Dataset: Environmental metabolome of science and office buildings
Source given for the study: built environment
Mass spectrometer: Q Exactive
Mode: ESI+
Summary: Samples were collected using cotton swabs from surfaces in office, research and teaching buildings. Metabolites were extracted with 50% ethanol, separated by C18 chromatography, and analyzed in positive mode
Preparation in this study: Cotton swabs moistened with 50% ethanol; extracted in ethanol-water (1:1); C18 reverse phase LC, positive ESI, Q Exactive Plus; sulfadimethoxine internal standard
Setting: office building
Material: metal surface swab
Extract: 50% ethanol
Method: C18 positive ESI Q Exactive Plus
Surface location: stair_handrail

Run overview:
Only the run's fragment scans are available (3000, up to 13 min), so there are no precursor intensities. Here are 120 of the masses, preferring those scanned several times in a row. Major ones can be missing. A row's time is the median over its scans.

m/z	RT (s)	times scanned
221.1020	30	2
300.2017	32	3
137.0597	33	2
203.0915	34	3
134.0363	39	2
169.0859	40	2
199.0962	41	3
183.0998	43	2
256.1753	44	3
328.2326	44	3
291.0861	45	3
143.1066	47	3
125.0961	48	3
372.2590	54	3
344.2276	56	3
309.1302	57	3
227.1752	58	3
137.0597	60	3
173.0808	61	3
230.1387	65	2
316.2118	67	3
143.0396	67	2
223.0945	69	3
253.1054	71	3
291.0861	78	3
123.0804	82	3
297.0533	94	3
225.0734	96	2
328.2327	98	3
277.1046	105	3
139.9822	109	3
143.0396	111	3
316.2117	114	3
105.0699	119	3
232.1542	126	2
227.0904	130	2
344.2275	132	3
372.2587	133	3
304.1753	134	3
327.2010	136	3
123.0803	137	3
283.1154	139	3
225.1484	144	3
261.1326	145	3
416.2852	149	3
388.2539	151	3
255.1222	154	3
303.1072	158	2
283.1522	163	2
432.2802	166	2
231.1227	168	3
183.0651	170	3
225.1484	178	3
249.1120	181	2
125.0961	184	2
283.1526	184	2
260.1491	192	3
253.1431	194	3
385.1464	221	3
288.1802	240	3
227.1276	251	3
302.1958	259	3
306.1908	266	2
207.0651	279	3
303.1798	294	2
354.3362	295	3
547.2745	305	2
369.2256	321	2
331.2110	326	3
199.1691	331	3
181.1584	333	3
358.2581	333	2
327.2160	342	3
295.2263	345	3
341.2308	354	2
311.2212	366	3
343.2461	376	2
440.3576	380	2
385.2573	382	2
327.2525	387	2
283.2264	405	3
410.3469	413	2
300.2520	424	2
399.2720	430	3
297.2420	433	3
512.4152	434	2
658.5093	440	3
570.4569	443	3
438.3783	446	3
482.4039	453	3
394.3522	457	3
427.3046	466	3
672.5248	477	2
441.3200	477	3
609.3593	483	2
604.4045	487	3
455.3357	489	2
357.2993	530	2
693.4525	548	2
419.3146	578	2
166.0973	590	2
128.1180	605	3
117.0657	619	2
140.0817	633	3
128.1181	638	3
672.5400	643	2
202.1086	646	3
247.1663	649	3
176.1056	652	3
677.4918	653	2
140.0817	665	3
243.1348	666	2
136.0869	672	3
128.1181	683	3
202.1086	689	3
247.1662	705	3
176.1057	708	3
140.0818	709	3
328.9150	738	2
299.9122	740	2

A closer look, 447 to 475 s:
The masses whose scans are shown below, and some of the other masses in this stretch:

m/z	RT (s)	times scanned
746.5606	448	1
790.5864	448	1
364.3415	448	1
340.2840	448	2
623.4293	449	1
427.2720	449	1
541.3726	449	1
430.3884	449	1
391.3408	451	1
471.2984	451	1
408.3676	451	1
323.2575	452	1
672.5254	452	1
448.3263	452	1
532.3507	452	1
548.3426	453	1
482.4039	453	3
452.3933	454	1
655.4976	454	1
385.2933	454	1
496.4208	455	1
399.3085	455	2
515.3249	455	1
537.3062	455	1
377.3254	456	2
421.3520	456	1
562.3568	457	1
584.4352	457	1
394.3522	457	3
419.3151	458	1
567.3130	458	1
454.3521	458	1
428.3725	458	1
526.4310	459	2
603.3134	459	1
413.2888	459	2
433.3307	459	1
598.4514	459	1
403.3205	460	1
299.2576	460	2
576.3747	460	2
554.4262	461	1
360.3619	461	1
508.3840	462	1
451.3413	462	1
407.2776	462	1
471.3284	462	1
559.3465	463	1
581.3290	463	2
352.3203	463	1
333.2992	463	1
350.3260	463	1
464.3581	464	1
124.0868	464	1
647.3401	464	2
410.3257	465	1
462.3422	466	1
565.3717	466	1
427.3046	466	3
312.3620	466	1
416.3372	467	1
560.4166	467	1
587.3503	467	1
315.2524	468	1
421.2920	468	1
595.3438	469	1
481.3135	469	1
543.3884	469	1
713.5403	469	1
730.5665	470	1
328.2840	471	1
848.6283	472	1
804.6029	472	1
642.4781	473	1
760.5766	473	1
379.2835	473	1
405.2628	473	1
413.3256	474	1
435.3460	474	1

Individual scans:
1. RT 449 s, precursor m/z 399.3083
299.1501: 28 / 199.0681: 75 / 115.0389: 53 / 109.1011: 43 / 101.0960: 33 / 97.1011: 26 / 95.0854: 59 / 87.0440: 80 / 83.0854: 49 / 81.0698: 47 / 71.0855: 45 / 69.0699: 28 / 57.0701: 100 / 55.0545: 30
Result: Fragments with one fitting formula: 115.0389 C5H7O3+, 109.1011 C8H13+, 101.0960 C6H13O+, 97.1011 C7H13+, 95.0854 C7H11+, 87.0440 C4H7O2+, 83.0854 C6H11+, 81.0698 C6H9+, 71.0855 C5H11+, 69.0699 C5H9+, 57.0701 C4H9+, 55.0545 C4H7+.

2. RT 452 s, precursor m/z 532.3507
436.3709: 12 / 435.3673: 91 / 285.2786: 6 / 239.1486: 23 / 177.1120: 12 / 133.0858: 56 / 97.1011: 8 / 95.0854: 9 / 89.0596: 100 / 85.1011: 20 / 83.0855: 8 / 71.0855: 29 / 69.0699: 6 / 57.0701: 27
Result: Tentatively CCCCCCCCCCCCCCOCCOCCOCCOCCOCCOS(=O)(=O)O or a related isomer (C24H50O9S, [M+NH4]+). Likely class: Organic sulfuric acids and derivatives.
Peak assignments:
- 435.3673 = C24H51O6+ (loss of H3NO3S)
- 285.2786 = C18H37O2+
- 239.1486 = C10H23O6+
- 177.1120 = C8H17O4+
- 133.0858 = C6H13O3+
- 97.1011 = C7H13+
- 95.0854 = C7H11+
- 89.0596 = C4H9O2+
- 85.1011 = C6H13+
- 83.0855 = C6H11+
- 71.0855 = C5H11+
- 69.0699 = C5H9+
- 57.0701 = C4H9+

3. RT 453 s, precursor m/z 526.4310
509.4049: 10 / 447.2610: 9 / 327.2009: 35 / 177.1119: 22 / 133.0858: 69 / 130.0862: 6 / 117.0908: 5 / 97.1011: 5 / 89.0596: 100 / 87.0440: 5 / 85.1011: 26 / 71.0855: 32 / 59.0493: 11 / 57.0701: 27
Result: Tentatively CCCCCCCCCCCCCOCCOCCOCCOCCOCCOCCOCCO or a related isomer (C27H56O8, [M+NH4]+). Likely class: Organooxygen compounds.
Peak assignments:
- 509.4049 = C27H57O8+ (loss of NH3)
- 327.2009 = C14H31O8+
- 117.0908 = C6H13O2+
- 97.1011 = C7H13+
- 87.0440 = C4H7O2+
- 85.1011 = C6H13+
- 71.0855 = C5H11+
- 59.0493 = C3H7O+
- 57.0701 = C4H9+

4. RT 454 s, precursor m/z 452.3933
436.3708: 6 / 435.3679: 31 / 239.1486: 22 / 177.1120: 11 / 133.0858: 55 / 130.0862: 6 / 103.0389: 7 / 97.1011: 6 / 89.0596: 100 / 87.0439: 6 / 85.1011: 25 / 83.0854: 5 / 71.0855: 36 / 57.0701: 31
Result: Tentatively CCCCCCCCCCCCCCOCCOCCOCCOCCOCCO or a related isomer (C24H50O6, [M+NH4]+). Likely class: Organooxygen compounds.
Peak assignments:
- 435.3679 = C24H51O6+ (loss of NH3)
- 239.1486 = C10H23O6+
- 103.0389 = C4H7O3+
- 97.1011 = C7H13+
- 87.0439 = C4H7O2+
- 85.1011 = C6H13+
- 83.0854 = C6H11+
- 71.0855 = C5H11+
- 57.0701 = C4H9+

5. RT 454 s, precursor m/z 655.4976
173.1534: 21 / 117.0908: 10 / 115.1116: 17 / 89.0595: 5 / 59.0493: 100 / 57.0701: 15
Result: The ion is C34H71O11+. Likely class: Organooxygen compounds.
Peak assignments:
- 173.1534 = C10H21O2+
- 117.0908 = C6H13O2+
- 115.1116 = C7H15O+
- 89.0595 = C4H9O2+
- 59.0493 = C3H7O+
- 57.0701 = C4H9+

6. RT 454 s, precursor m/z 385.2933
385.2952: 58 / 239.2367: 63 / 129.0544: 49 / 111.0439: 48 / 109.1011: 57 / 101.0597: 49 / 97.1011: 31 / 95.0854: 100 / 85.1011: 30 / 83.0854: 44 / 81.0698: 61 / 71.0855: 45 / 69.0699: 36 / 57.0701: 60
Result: The ion is C22H41O5+.
Peak assignments:
- 385.2952 = precursor
- 239.2367 = C16H31O+
- 129.0544 = C6H9O3+
- 111.0439 = C6H7O2+
- 109.1011 = C8H13+
- 101.0597 = C5H9O2+
- 97.1011 = C7H13+
- 95.0854 = C7H11+
- 85.1011 = C6H13+
- 83.0854 = C6H11+
- 81.0698 = C6H9+
- 71.0855 = C5H11+
- 69.0699 = C5H9+
- 57.0701 = C4H9+

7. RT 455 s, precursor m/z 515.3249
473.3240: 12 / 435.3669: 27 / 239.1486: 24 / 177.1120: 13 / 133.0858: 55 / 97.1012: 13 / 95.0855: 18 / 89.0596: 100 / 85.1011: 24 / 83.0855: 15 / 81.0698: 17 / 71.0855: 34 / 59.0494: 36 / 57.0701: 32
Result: Appears at about the same time as scan 2, and together they fit one molecule, C24H50O9S, as [M+NH4]+ there and [M+H]+ here. That would make the ion C24H51O9S+.
Peak assignments:
- 435.3669 = C24H51O6+ (loss of SO3)
- 239.1486 = C10H23O6+
- 177.1120 = C8H17O4+
- 133.0858 = C6H13O3+
- 97.1012 = C7H13+
- 95.0855 = C7H11+
- 89.0596 = C4H9O2+
- 85.1011 = C6H13+
- 83.0855 = C6H11+
- 81.0698 = C6H9+
- 71.0855 = C5H11+
- 59.0494 = C3H7O+
- 57.0701 = C4H9+
Ranked candidates for C24H50O9S [M+H]+:
- CCCCCCCCCCCCCCOCCOCCOCCOCCOCCOS(=O)(=O)O 29%
- other 71%

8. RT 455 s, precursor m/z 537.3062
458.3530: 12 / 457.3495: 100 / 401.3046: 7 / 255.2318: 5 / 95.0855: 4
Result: Appears at about the same time as scan 2, and the two masses fit one molecule, C24H50O9S, as [M+NH4]+ there and [M+Na]+ here. Tentatively CCCCCCCCCCCCCCOCCOCCOCCOCCOCCOS(=O)(=O)O or a related isomer (C24H50O9S, [M+Na]+).
Peak assignments:
- 457.3495 = C24H50NaO6+ (loss of SO3)
- 255.2318 = C16H31O2+
- 95.0855 = C7H11+

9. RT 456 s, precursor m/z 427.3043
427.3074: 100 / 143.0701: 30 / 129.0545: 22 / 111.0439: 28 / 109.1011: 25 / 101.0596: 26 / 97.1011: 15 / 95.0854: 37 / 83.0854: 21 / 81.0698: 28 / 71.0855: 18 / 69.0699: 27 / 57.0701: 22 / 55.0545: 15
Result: Formula candidates: C24H43O6+, score 0.84. If right, neutral C24H42O6, [M+H]+. Assuming C24H43O6+: assigned product ions: 143.0701 C7H11O3+, 129.0545 C6H9O3+, 111.0439 C6H7O2+, 109.1011 C8H13+, 101.0596 C5H9O2+, 97.1011 C7H13+, 95.0854 C7H11+, 83.0854 C6H11+, 81.0698 C6H9+, 71.0855 C5H11+, 69.0699 C5H9+, 57.0701 C4H9+, 55.0545 C4H7+.

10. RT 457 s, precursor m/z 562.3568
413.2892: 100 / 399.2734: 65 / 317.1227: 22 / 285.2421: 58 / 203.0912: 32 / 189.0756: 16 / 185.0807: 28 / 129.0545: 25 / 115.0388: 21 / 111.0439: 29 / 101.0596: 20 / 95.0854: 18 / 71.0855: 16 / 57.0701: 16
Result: Ion C28H52NO10+, likely [M+NH4]+ of C28H48O10; structure open.
Peak assignments:
- 413.2892 = C23H41O6+
- 399.2734 = C22H39O6+
- 317.1227 = C14H21O8+
- 285.2421 = C17H33O3+
- 203.0912 = C9H15O5+
- 189.0756 = C8H13O5+
- 185.0807 = C9H13O4+
- 129.0545 = C6H9O3+
- 115.0388 = C5H7O3+
- 111.0439 = C6H7O2+
- 101.0596 = C5H9O2+
- 95.0854 = C7H11+
- 71.0855 = C5H11+
- 57.0701 = C4H9+

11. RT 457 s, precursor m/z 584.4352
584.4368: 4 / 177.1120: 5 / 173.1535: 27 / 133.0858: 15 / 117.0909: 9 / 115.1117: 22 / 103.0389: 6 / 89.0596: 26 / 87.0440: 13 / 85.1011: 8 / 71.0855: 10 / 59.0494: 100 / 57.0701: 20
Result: Tentative composition C29H62NO10+.
Peak assignments:
- 584.4368 = precursor
- 177.1120 = C8H17O4+
- 173.1535 = C10H21O2+
- 133.0858 = C6H13O3+
- 117.0909 = C6H13O2+
- 115.1117 = C7H15O+
- 103.0389 = C4H7O3+
- 89.0596 = C4H9O2+
- 87.0440 = C4H7O2+
- 85.1011 = C6H13+
- 71.0855 = C5H11+
- 59.0494 = C3H7O+
- 57.0701 = C4H9+

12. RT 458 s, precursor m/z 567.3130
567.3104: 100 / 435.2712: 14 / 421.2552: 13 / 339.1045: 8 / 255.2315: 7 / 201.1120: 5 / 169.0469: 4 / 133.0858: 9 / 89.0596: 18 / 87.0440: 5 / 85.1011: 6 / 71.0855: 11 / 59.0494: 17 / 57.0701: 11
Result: Comes out with scan 10, and the two masses fit one molecule, C28H48O10, as [M+NH4]+ there and [M+Na]+ here. The ion is then C28H48NaO10+.
Peak assignments:
- 567.3104 = precursor
- 435.2712 = C23H40NaO6+
- 421.2552 = C22H38NaO6+
- 339.1045 = C14H20NaO8+
- 255.2315 = C16H31O2+
- 201.1120 = C10H17O4+
- 169.0469 = C6H10NaO4+
- 133.0858 = C6H13O3+
- 89.0596 = C4H9O2+
- 87.0440 = C4H7O2+
- 85.1011 = C6H13+
- 71.0855 = C5H11+
- 59.0494 = C3H7O+
- 57.0701 = C4H9+

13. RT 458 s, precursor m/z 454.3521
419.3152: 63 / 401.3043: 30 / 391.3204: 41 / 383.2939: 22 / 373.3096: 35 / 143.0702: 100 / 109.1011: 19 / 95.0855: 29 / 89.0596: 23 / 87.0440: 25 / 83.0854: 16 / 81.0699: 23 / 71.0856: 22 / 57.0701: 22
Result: The ion is C26H48NO5+.
Peak assignments:
- 419.3152 = C26H43O4+ (loss of H2O + NH3)
- 401.3043 = C26H41O3+ (loss of 2 H2O + NH3)
- 391.3204 = C25H43O3+ (loss of CH5NO2)
- 383.2939 = C26H39O2+
- 373.3096 = C25H41O2+
- 143.0702 = C7H11O3+
- 109.1011 = C8H13+
- 95.0855 = C7H11+
- 87.0440 = C4H7O2+
- 83.0854 = C6H11+
- 81.0699 = C6H9+
- 71.0856 = C5H11+
- 57.0701 = C4H9+

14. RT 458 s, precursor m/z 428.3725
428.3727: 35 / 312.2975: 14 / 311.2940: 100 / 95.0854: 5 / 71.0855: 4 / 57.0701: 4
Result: Tentative composition C25H50NO4+.
Peak assignments:
- 428.3727 = precursor
- 311.2940 = C20H39O2+
- 95.0854 = C7H11+
- 71.0855 = C5H11+
- 57.0701 = C4H9+

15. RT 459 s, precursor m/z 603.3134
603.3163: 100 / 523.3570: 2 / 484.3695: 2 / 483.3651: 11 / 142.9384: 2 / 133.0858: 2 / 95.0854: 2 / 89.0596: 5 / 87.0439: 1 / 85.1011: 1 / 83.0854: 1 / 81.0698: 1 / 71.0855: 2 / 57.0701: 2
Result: Neutral losses: SO3 to 523.3570. Fragments with one fitting formula: 133.0858 C6H13O3+, 95.0854 C7H11+, 89.0596 C4H9O2+, 87.0439 C4H7O2+, 85.1011 C6H13+, 83.0854 C6H11+, 81.0698 C6H9+, 71.0855 C5H11+, 57.0701 C4H9+.

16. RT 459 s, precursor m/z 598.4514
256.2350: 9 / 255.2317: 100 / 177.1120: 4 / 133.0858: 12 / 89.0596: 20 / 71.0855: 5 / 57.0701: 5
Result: [M+NH4]+ of C30H60O10; probably CCCCCCCCCCCCCC(=O)OCCOCCOCCOCCOCCOCCOCCOCCO or a near isomer.
Peak assignments:
- 255.2317 = C16H31O2+
- 177.1120 = C8H17O4+
- 133.0858 = C6H13O3+
- 89.0596 = C4H9O2+
- 71.0855 = C5H11+
- 57.0701 = C4H9+

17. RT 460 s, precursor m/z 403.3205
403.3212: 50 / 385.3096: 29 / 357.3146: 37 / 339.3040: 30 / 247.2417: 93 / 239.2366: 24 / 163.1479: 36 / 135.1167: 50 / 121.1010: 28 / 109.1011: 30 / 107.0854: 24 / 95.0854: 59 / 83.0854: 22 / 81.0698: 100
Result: The ion is C26H43O3+.
Peak assignments:
- 403.3212 = precursor
- 385.3096 = C26H41O2+ (loss of H2O)
- 357.3146 = C25H41O+ (loss of CH2O2)
- 339.3040 = C25H39+ (loss of CH2O2 + H2O)
- 247.2417 = C18H31+
- 239.2366 = C16H31O+
- 163.1479 = C12H19+
- 135.1167 = C10H15+
- 121.1010 = C9H13+
- 109.1011 = C8H13+
- 107.0854 = C8H11+
- 95.0854 = C7H11+
- 83.0854 = C6H11+
- 81.0698 = C6H9+

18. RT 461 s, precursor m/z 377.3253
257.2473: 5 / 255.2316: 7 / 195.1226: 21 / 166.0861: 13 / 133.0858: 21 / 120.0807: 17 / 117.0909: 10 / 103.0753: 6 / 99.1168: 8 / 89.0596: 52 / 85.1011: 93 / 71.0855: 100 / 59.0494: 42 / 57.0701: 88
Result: Level 3: related to the [M+H]+ ion of 3,6,9,12-Tetraoxatetracosan-1-ol, CCCCCCCCCCCCOCCOCCOCCOCCO, with +CH2 (+14.0157 Da). Ion C21H45O5+, neutral C21H44O5. The formula is firmer than the structure.
Peak assignments:
- 257.2473 = C16H33O2+
- 195.1226 = C8H19O5+
- 117.0909 = C6H13O2+
- 103.0753 = C5H11O2+
- 99.1168 = C7H15+
- 85.1011 = C6H13+
- 71.0855 = C5H11+
- 59.0494 = C3H7O+
- 57.0701 = C4H9+

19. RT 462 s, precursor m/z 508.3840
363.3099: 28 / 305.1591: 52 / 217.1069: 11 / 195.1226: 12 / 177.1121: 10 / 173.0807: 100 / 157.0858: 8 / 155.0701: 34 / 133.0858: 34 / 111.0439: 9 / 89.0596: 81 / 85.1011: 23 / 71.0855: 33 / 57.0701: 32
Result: Tentatively CCCCCCCCCCCCOCCOCCOCCOCCOC(=O)CCCCC(=O)O or a related isomer (C26H50O8, [M+NH4]+).
Peak assignments:
- 363.3099 = C20H43O5+
- 217.1069 = C10H17O5+
- 195.1226 = C8H19O5+
- 177.1121 = C8H17O4+
- 173.0807 = C8H13O4+
- 157.0858 = C8H13O3+
- 155.0701 = C8H11O3+
- 133.0858 = C6H13O3+
- 111.0439 = C6H7O2+
- 89.0596 = C4H9O2+
- 85.1011 = C6H13+
- 71.0855 = C5H11+
- 57.0701 = C4H9+

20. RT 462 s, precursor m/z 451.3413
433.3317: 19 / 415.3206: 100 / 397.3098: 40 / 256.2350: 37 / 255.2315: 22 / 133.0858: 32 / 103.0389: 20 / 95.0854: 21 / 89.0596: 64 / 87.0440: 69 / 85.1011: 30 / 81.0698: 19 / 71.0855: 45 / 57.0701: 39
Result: The ion is C27H47O5+.
Peak assignments:
- 433.3317 = C27H45O4+ (loss of H2O)
- 415.3206 = C27H43O3+ (loss of 2 H2O)
- 397.3098 = C27H41O2+ (loss of 3 H2O)
- 255.2315 = C16H31O2+
- 103.0389 = C4H7O3+
- 95.0854 = C7H11+
- 87.0440 = C4H7O2+
- 85.1011 = C6H13+
- 81.0698 = C6H9+
- 71.0855 = C5H11+
- 57.0701 = C4H9+

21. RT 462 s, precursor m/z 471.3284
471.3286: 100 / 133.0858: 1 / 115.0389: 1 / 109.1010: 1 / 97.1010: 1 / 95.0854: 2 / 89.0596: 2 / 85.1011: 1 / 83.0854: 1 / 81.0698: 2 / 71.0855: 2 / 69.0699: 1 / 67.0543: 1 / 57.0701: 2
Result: Fragments with one fitting formula: 133.0858 C6H13O3+, 115.0389 C5H7O3+, 109.1010 C8H13+, 97.1010 C7H13+, 95.0854 C7H11+, 89.0596 C4H9O2+, 85.1011 C6H13+, 83.0854 C6H11+, 81.0698 C6H9+, 71.0855 C5H11+, 69.0699 C5H9+, 67.0543 C5H7+, 57.0701 C4H9+. Formula candidates: C24H48NaO7+, score 0.23.

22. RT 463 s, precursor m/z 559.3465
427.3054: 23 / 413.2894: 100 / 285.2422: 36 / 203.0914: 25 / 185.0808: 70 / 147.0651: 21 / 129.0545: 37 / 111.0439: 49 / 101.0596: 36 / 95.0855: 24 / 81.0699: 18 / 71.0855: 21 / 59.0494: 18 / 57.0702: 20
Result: Tentative composition C29H51O10+.
Peak assignments:
- 427.3054 = C24H43O6+
- 413.2894 = C23H41O6+
- 285.2422 = C17H33O3+
- 203.0914 = C9H15O5+
- 185.0808 = C9H13O4+
- 147.0651 = C6H11O4+
- 129.0545 = C6H9O3+
- 111.0439 = C6H7O2+
- 101.0596 = C5H9O2+
- 95.0855 = C7H11+
- 81.0699 = C6H9+
- 71.0855 = C5H11+
- 59.0494 = C3H7O+
- 57.0702 = C4H9+

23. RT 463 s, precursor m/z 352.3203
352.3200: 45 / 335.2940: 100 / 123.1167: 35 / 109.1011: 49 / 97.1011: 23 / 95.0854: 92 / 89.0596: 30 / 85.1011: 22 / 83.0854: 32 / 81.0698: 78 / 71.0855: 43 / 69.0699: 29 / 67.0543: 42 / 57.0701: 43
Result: Ion C22H42NO2+, likely [M+NH4]+ of C22H38O2; structure open.
Peak assignments:
- 352.3200 = precursor
- 335.2940 = C22H39O2+ (loss of NH3)
- 123.1167 = C9H15+
- 109.1011 = C8H13+
- 97.1011 = C7H13+
- 95.0854 = C7H11+
- 85.1011 = C6H13+
- 83.0854 = C6H11+
- 81.0698 = C6H9+
- 71.0855 = C5H11+
- 69.0699 = C5H9+
- 67.0543 = C5H7+
- 57.0701 = C4H9+

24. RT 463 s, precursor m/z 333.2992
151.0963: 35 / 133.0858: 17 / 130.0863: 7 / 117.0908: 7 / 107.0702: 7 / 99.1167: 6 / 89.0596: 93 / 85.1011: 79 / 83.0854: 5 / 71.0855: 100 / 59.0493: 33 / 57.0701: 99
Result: Tentatively 2-[2-(2-tridecoxyethoxy)ethoxy]ethanol, CCCCCCCCCCCCCOCCOCCOCCO or a related isomer (C19H40O4, [M+H]+). Likely class: Organooxygen compounds.
Peak assignments:
- 151.0963 = C6H15O4+
- 117.0908 = C6H13O2+
- 107.0702 = C4H11O3+
- 99.1167 = C7H15+
- 85.1011 = C6H13+
- 83.0854 = C6H11+
- 71.0855 = C5H11+
- 59.0493 = C3H7O+
- 57.0701 = C4H9+

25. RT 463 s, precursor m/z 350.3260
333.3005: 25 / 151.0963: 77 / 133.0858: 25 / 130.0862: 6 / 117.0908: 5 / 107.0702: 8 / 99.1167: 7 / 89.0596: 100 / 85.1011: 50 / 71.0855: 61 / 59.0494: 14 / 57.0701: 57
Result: Elutes with scan 24, and together they fit one molecule, C19H40O4, as [M+H]+ there and [M+NH4]+ here. Tentatively 2-[2-(2-tridecoxyethoxy)ethoxy]ethanol, CCCCCCCCCCCCCOCCOCCOCCO or a related isomer (C19H40O4, [M+NH4]+).
Peak assignments:
- 333.3005 = C19H41O4+ (loss of NH3)
- 151.0963 = C6H15O4+
- 117.0908 = C6H13O2+
- 107.0702 = C4H11O3+
- 99.1167 = C7H15+
- 85.1011 = C6H13+
- 71.0855 = C5H11+
- 59.0494 = C3H7O+
- 57.0701 = C4H9+

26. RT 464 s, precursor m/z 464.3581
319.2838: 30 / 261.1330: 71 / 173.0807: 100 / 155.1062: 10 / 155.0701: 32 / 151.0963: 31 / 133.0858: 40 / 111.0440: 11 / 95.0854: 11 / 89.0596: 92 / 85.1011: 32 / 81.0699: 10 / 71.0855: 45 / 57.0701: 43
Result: Tentatively 6-[2-[2-(2-dodecoxyethoxy)ethoxy]ethoxy]-6-oxohexanoic acid, CCCCCCCCCCCCOCCOCCOCCOC(=O)CCCCC(=O)O or a related isomer (C24H46O7, [M+NH4]+).
Peak assignments:
- 319.2838 = C18H39O4+
- 173.0807 = C8H13O4+
- 155.1062 = C9H15O2+
- 155.0701 = C8H11O3+
- 151.0963 = C6H15O4+
- 111.0440 = C6H7O2+
- 95.0854 = C7H11+
- 85.1011 = C6H13+
- 81.0699 = C6H9+
- 71.0855 = C5H11+
- 57.0701 = C4H9+

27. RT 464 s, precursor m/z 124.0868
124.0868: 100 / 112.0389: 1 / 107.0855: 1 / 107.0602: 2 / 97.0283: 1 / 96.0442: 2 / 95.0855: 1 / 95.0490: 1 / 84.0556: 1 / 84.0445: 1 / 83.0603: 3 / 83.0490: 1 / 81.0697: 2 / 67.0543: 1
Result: The ion is C6H10N3+.

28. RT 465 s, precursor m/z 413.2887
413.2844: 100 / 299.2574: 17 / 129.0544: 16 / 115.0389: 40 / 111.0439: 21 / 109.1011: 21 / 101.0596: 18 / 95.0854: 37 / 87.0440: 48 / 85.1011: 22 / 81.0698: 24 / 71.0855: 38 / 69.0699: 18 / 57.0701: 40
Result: Formula candidates: C23H41O6+, score 0.85. If right, neutral C23H40O6, [M+H]+. Assuming C23H41O6+: peaks explained: 299.2574 C18H35O3+, 129.0544 C6H9O3+, 115.0389 C5H7O3+, 111.0439 C6H7O2+, 109.1011 C8H13+, 101.0596 C5H9O2+, 95.0854 C7H11+, 87.0440 C4H7O2+, 85.1011 C6H13+, 81.0698 C6H9+, 71.0855 C5H11+, 69.0699 C5H9+, 57.0701 C4H9+.

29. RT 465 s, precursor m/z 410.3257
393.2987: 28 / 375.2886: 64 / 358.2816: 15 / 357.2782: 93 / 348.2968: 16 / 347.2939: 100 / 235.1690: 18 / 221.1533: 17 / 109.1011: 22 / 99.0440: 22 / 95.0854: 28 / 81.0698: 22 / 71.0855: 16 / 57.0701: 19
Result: Ion C24H44NO4+, likely [M+NH4]+ of C24H40O4; structure open.
Peak assignments:
- 393.2987 = C24H41O4+ (loss of NH3)
- 375.2886 = C24H39O3+ (loss of H2O + NH3)
- 357.2782 = C24H37O2+ (loss of 2 H2O + NH3)
- 347.2939 = C23H39O2+ (loss of CH5NO2)
- 235.1690 = C15H23O2+
- 221.1533 = C14H21O2+
- 109.1011 = C8H13+
- 99.0440 = C5H7O2+
- 95.0854 = C7H11+
- 81.0698 = C6H9+
- 71.0855 = C5H11+
- 57.0701 = C4H9+

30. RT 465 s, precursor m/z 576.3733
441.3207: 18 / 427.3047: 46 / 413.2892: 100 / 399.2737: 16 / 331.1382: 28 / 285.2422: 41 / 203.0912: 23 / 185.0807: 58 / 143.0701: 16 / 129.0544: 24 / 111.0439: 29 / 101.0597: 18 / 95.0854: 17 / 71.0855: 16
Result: Tentative composition C29H54NO10+.
Peak assignments:
- 441.3207 = C25H45O6+
- 427.3047 = C24H43O6+
- 413.2892 = C23H41O6+
- 399.2737 = C22H39O6+
- 331.1382 = C15H23O8+
- 285.2422 = C17H33O3+
- 203.0912 = C9H15O5+
- 185.0807 = C9H13O4+
- 143.0701 = C7H11O3+
- 129.0544 = C6H9O3+
- 111.0439 = C6H7O2+
- 101.0597 = C5H9O2+
- 95.0854 = C7H11+
- 71.0855 = C5H11+

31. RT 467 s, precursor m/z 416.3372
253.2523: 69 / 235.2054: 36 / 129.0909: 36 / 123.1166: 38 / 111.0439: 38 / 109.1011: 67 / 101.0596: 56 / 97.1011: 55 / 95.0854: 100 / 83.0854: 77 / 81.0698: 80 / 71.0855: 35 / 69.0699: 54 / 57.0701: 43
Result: Tentative composition C23H46NO5+. Another ion of the same compound would help confirm this.
Peak assignments:
- 253.2523 = C17H33O+
- 129.0909 = C7H13O2+
- 123.1166 = C9H15+
- 111.0439 = C6H7O2+
- 109.1011 = C8H13+
- 101.0596 = C5H9O2+
- 97.1011 = C7H13+
- 95.0854 = C7H11+
- 83.0854 = C6H11+
- 81.0698 = C6H9+
- 71.0855 = C5H11+
- 69.0699 = C5H9+
- 57.0701 = C4H9+

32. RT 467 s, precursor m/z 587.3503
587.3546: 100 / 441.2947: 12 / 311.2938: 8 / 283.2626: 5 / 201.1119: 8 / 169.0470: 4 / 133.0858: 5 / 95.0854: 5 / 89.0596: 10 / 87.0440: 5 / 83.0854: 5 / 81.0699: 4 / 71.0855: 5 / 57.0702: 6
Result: Fragments with one fitting formula: 133.0858 C6H13O3+, 95.0854 C7H11+, 89.0596 C4H9O2+, 87.0440 C4H7O2+, 83.0854 C6H11+, 81.0699 C6H9+, 71.0855 C5H11+, 57.0702 C4H9+.

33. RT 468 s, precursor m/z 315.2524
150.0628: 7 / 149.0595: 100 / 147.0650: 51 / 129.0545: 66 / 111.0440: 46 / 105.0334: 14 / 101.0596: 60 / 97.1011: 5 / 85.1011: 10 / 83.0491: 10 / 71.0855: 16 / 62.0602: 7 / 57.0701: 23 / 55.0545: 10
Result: Ion C18H35O4+, likely [M+H]+ of C18H34O4; structure open. Likely class: Fatty Acyls.
Peak assignments:
- 147.0650 = C6H11O4+
- 129.0545 = C6H9O3+
- 111.0440 = C6H7O2+
- 105.0334 = C7H5O+
- 101.0596 = C5H9O2+
- 97.1011 = C7H13+
- 85.1011 = C6H13+
- 83.0491 = C5H7O+
- 71.0855 = C5H11+
- 57.0701 = C4H9+
- 55.0545 = C4H7+

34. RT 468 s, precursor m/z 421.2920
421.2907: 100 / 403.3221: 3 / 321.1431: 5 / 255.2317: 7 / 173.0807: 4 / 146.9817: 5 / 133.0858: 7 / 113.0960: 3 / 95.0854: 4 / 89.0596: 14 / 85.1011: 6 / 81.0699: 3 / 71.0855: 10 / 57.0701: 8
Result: Tentative composition C23H42NaO5+.
Peak assignments:
- 421.2907 = precursor
- 255.2317 = C16H31O2+
- 173.0807 = C8H13O4+
- 113.0960 = C7H13O+
- 95.0854 = C7H11+
- 85.1011 = C6H13+
- 81.0699 = C6H9+
- 71.0855 = C5H11+
- 57.0701 = C4H9+

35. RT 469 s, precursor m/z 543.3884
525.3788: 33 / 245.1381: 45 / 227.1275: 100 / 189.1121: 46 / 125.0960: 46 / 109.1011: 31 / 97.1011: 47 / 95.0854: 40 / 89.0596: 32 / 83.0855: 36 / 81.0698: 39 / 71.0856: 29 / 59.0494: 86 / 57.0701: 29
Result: Tentative composition C30H55O8+.
Peak assignments:
- 525.3788 = C30H53O7+ (loss of H2O)
- 245.1381 = C12H21O5+
- 227.1275 = C12H19O4+
- 189.1121 = C9H17O4+
- 125.0960 = C8H13O+
- 109.1011 = C8H13+
- 97.1011 = C7H13+
- 95.0854 = C7H11+
- 83.0855 = C6H11+
- 81.0698 = C6H9+
- 71.0856 = C5H11+
- 59.0494 = C3H7O+
- 57.0701 = C4H9+

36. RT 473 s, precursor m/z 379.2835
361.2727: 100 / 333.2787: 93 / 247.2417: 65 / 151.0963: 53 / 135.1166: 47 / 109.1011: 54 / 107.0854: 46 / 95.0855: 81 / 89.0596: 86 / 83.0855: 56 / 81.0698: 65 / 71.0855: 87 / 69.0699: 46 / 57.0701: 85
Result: The ion is C23H39O4+.
Peak assignments:
- 361.2727 = C23H37O3+ (loss of H2O)
- 333.2787 = C22H37O2+ (loss of CH2O2)
- 247.2417 = C18H31+
- 151.0963 = C6H15O4+
- 135.1166 = C10H15+
- 109.1011 = C8H13+
- 107.0854 = C8H11+
- 95.0855 = C7H11+
- 83.0855 = C6H11+
- 81.0698 = C6H9+
- 71.0855 = C5H11+
- 69.0699 = C5H9+
- 57.0701 = C4H9+

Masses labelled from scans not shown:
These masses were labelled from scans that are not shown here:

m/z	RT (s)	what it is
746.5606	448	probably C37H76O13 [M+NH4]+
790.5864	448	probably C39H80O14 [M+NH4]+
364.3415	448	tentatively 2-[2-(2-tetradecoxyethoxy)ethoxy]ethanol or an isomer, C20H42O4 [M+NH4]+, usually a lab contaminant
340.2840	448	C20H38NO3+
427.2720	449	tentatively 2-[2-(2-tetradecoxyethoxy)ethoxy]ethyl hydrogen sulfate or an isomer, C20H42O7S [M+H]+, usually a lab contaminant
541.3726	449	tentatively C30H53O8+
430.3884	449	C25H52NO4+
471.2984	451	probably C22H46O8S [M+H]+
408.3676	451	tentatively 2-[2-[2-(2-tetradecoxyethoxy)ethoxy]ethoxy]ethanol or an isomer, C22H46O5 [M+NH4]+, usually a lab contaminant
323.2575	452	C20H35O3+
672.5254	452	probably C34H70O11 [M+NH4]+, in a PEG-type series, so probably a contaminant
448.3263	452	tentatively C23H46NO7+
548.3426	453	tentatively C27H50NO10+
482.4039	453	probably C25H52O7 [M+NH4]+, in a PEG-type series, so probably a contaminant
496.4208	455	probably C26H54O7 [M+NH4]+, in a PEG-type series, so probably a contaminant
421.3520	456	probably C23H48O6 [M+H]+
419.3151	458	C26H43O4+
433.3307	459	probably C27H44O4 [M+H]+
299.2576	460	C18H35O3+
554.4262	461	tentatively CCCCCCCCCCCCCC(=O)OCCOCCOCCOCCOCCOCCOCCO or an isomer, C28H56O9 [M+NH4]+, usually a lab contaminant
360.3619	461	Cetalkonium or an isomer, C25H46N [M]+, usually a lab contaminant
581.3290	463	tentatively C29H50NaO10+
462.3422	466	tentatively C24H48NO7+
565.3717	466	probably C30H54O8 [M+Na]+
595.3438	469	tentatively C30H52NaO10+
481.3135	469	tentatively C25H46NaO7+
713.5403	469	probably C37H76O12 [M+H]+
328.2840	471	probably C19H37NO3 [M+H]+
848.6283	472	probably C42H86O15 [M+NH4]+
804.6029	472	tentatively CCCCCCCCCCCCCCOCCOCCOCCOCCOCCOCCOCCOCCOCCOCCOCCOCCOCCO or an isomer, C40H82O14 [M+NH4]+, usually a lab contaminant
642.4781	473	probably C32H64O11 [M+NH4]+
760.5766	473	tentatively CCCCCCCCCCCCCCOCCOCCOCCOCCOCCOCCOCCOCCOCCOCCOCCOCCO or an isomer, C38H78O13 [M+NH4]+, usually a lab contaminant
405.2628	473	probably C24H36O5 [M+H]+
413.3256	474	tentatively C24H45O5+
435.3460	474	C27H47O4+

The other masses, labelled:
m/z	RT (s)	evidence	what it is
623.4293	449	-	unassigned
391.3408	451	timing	probably [M+H]+ of the molecule that gives 408.3676 (C22H46O5), usually a lab contaminant
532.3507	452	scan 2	tentatively CCCCCCCCCCCCCCOCCOCCOCCOCCOCCOS(=O)(=O)O or an isomer, C24H50O9S [M+NH4]+, usually a lab contaminant
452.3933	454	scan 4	tentatively CCCCCCCCCCCCCCOCCOCCOCCOCCOCCO or an isomer, C24H50O6 [M+NH4]+, usually a lab contaminant
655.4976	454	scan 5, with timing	probably [M+H]+ of the molecule that gives 672.5254 (C34H70O11), in a PEG-type series, so probably a contaminant
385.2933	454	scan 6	C22H41O5+
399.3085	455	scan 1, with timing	probably [M+Na]+ of the molecule that gives 377.3254 (C21H44O5)
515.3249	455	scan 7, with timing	probably [M+H]+ of the molecule that gives 532.3507 (tentatively CCCCCCCCCCCCCCOCCOCCOCCOCCOCCOS(=O)(=O)O or an isomer), usually a lab contaminant
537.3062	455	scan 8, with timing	probably [M+Na]+ of the molecule that gives 532.3507 (tentatively CCCCCCCCCCCCCCOCCOCCOCCOCCOCCOS(=O)(=O)O or an isomer), usually a lab contaminant
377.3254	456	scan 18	probably C21H44O5 [M+H]+
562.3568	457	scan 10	probably C28H48O10 [M+NH4]+
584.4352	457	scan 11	tentatively C29H62NO10+
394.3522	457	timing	probably [M+NH4]+ of the molecule that gives 377.3254 (C21H44O5)
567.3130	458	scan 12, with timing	probably [M+Na]+ of the molecule that gives 562.3568 (C28H48O10)
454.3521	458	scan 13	C26H48NO5+
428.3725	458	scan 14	tentatively C25H50NO4+
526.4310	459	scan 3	tentatively CCCCCCCCCCCCCOCCOCCOCCOCCOCCOCCOCCO or an isomer, C27H56O8 [M+NH4]+, usually a lab contaminant
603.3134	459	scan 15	unassigned
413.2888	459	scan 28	unassigned
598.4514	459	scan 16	likely CCCCCCCCCCCCCC(=O)OCCOCCOCCOCCOCCOCCOCCOCCO or an isomer, C30H60O10 [M+NH4]+, usually a lab contaminant
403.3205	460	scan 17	C26H43O3+
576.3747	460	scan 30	tentatively C29H54NO10+
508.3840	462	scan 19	tentatively CCCCCCCCCCCCOCCOCCOCCOCCOC(=O)CCCCC(=O)O or an isomer, C26H50O8 [M+NH4]+, usually a lab contaminant
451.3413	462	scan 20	C27H47O5+
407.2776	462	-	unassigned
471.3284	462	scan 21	unassigned
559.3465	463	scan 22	tentatively C29H51O10+
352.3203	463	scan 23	probably C22H38O2 [M+NH4]+
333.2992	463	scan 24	tentatively 2-[2-(2-tridecoxyethoxy)ethoxy]ethanol or an isomer, C19H40O4 [M+H]+, usually a lab contaminant
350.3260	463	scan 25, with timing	probably [M+NH4]+ of the molecule that gives 333.2992 (tentatively 2-[2-(2-tridecoxyethoxy)ethoxy]ethanol or an isomer), usually a lab contaminant
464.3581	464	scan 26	tentatively 6-[2-[2-(2-dodecoxyethoxy)ethoxy]ethoxy]-6-oxohexanoic acid or an isomer, C24H46O7 [M+NH4]+, usually a lab contaminant
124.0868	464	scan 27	probably C6H10N3+
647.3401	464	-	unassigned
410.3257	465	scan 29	probably C24H40O4 [M+NH4]+
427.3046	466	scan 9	unassigned
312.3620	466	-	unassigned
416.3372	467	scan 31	tentatively C23H46NO5+
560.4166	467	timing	probably [M+NH4]+ of the molecule that gives 565.3717 (C30H54O8)
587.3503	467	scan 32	unassigned
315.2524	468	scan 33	probably C18H34O4 [M+H]+
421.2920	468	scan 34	tentatively C23H42NaO5+
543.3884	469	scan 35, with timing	probably [M+H]+ of the molecule that gives 565.3717 (C30H54O8)
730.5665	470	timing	probably [M+NH4]+ of the molecule that gives 713.5403 (C37H76O12)
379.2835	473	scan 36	C23H39O4+

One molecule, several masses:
- At 451 s, 2 masses probably come from one molecule, tentatively 2-[2-[2-(2-tetradecoxyethoxy)ethoxy]ethoxy]ethanol or an isomer (C22H46O5), usually a lab contaminant: 408.3676 [M+NH4]+ and 391.3408 [M+H]+.
- At 452 s, 2 masses probably come from one molecule, C34H70O11, in a PEG-type series, so probably a contaminant: 672.5254 [M+NH4]+ and 655.4976 [M+H]+.
- At 452 s, 3 masses probably come from one molecule, tentatively CCCCCCCCCCCCCCOCCOCCOCCOCCOCCOS(=O)(=O)O or an isomer (C24H50O9S), usually a lab contaminant: 532.3507 [M+NH4]+, 515.3249 [M+H]+ and 537.3062 [M+Na]+.
- At 456 s, 3 masses probably come from one molecule, C21H44O5: 377.3254 [M+H]+, 399.3085 [M+Na]+ and 394.3522 [M+NH4]+.
- At 457 s, 2 masses probably come from one molecule, C28H48O10: 562.3568 [M+NH4]+ and 567.3130 [M+Na]+.
- At 463 s, 2 masses probably come from one molecule, tentatively 2-[2-(2-tridecoxyethoxy)ethoxy]ethanol or an isomer (C19H40O4), usually a lab contaminant: 333.2992 [M+H]+ and 350.3260 [M+NH4]+.
- At 466 s, 3 masses probably come from one molecule, C30H54O8: 565.3717 [M+Na]+, 543.3884 [M+H]+ and 560.4166 [M+NH4]+.
- At 469 s, 2 masses probably come from one molecule, C37H76O12: 713.5403 [M+H]+ and 730.5665 [M+NH4]+.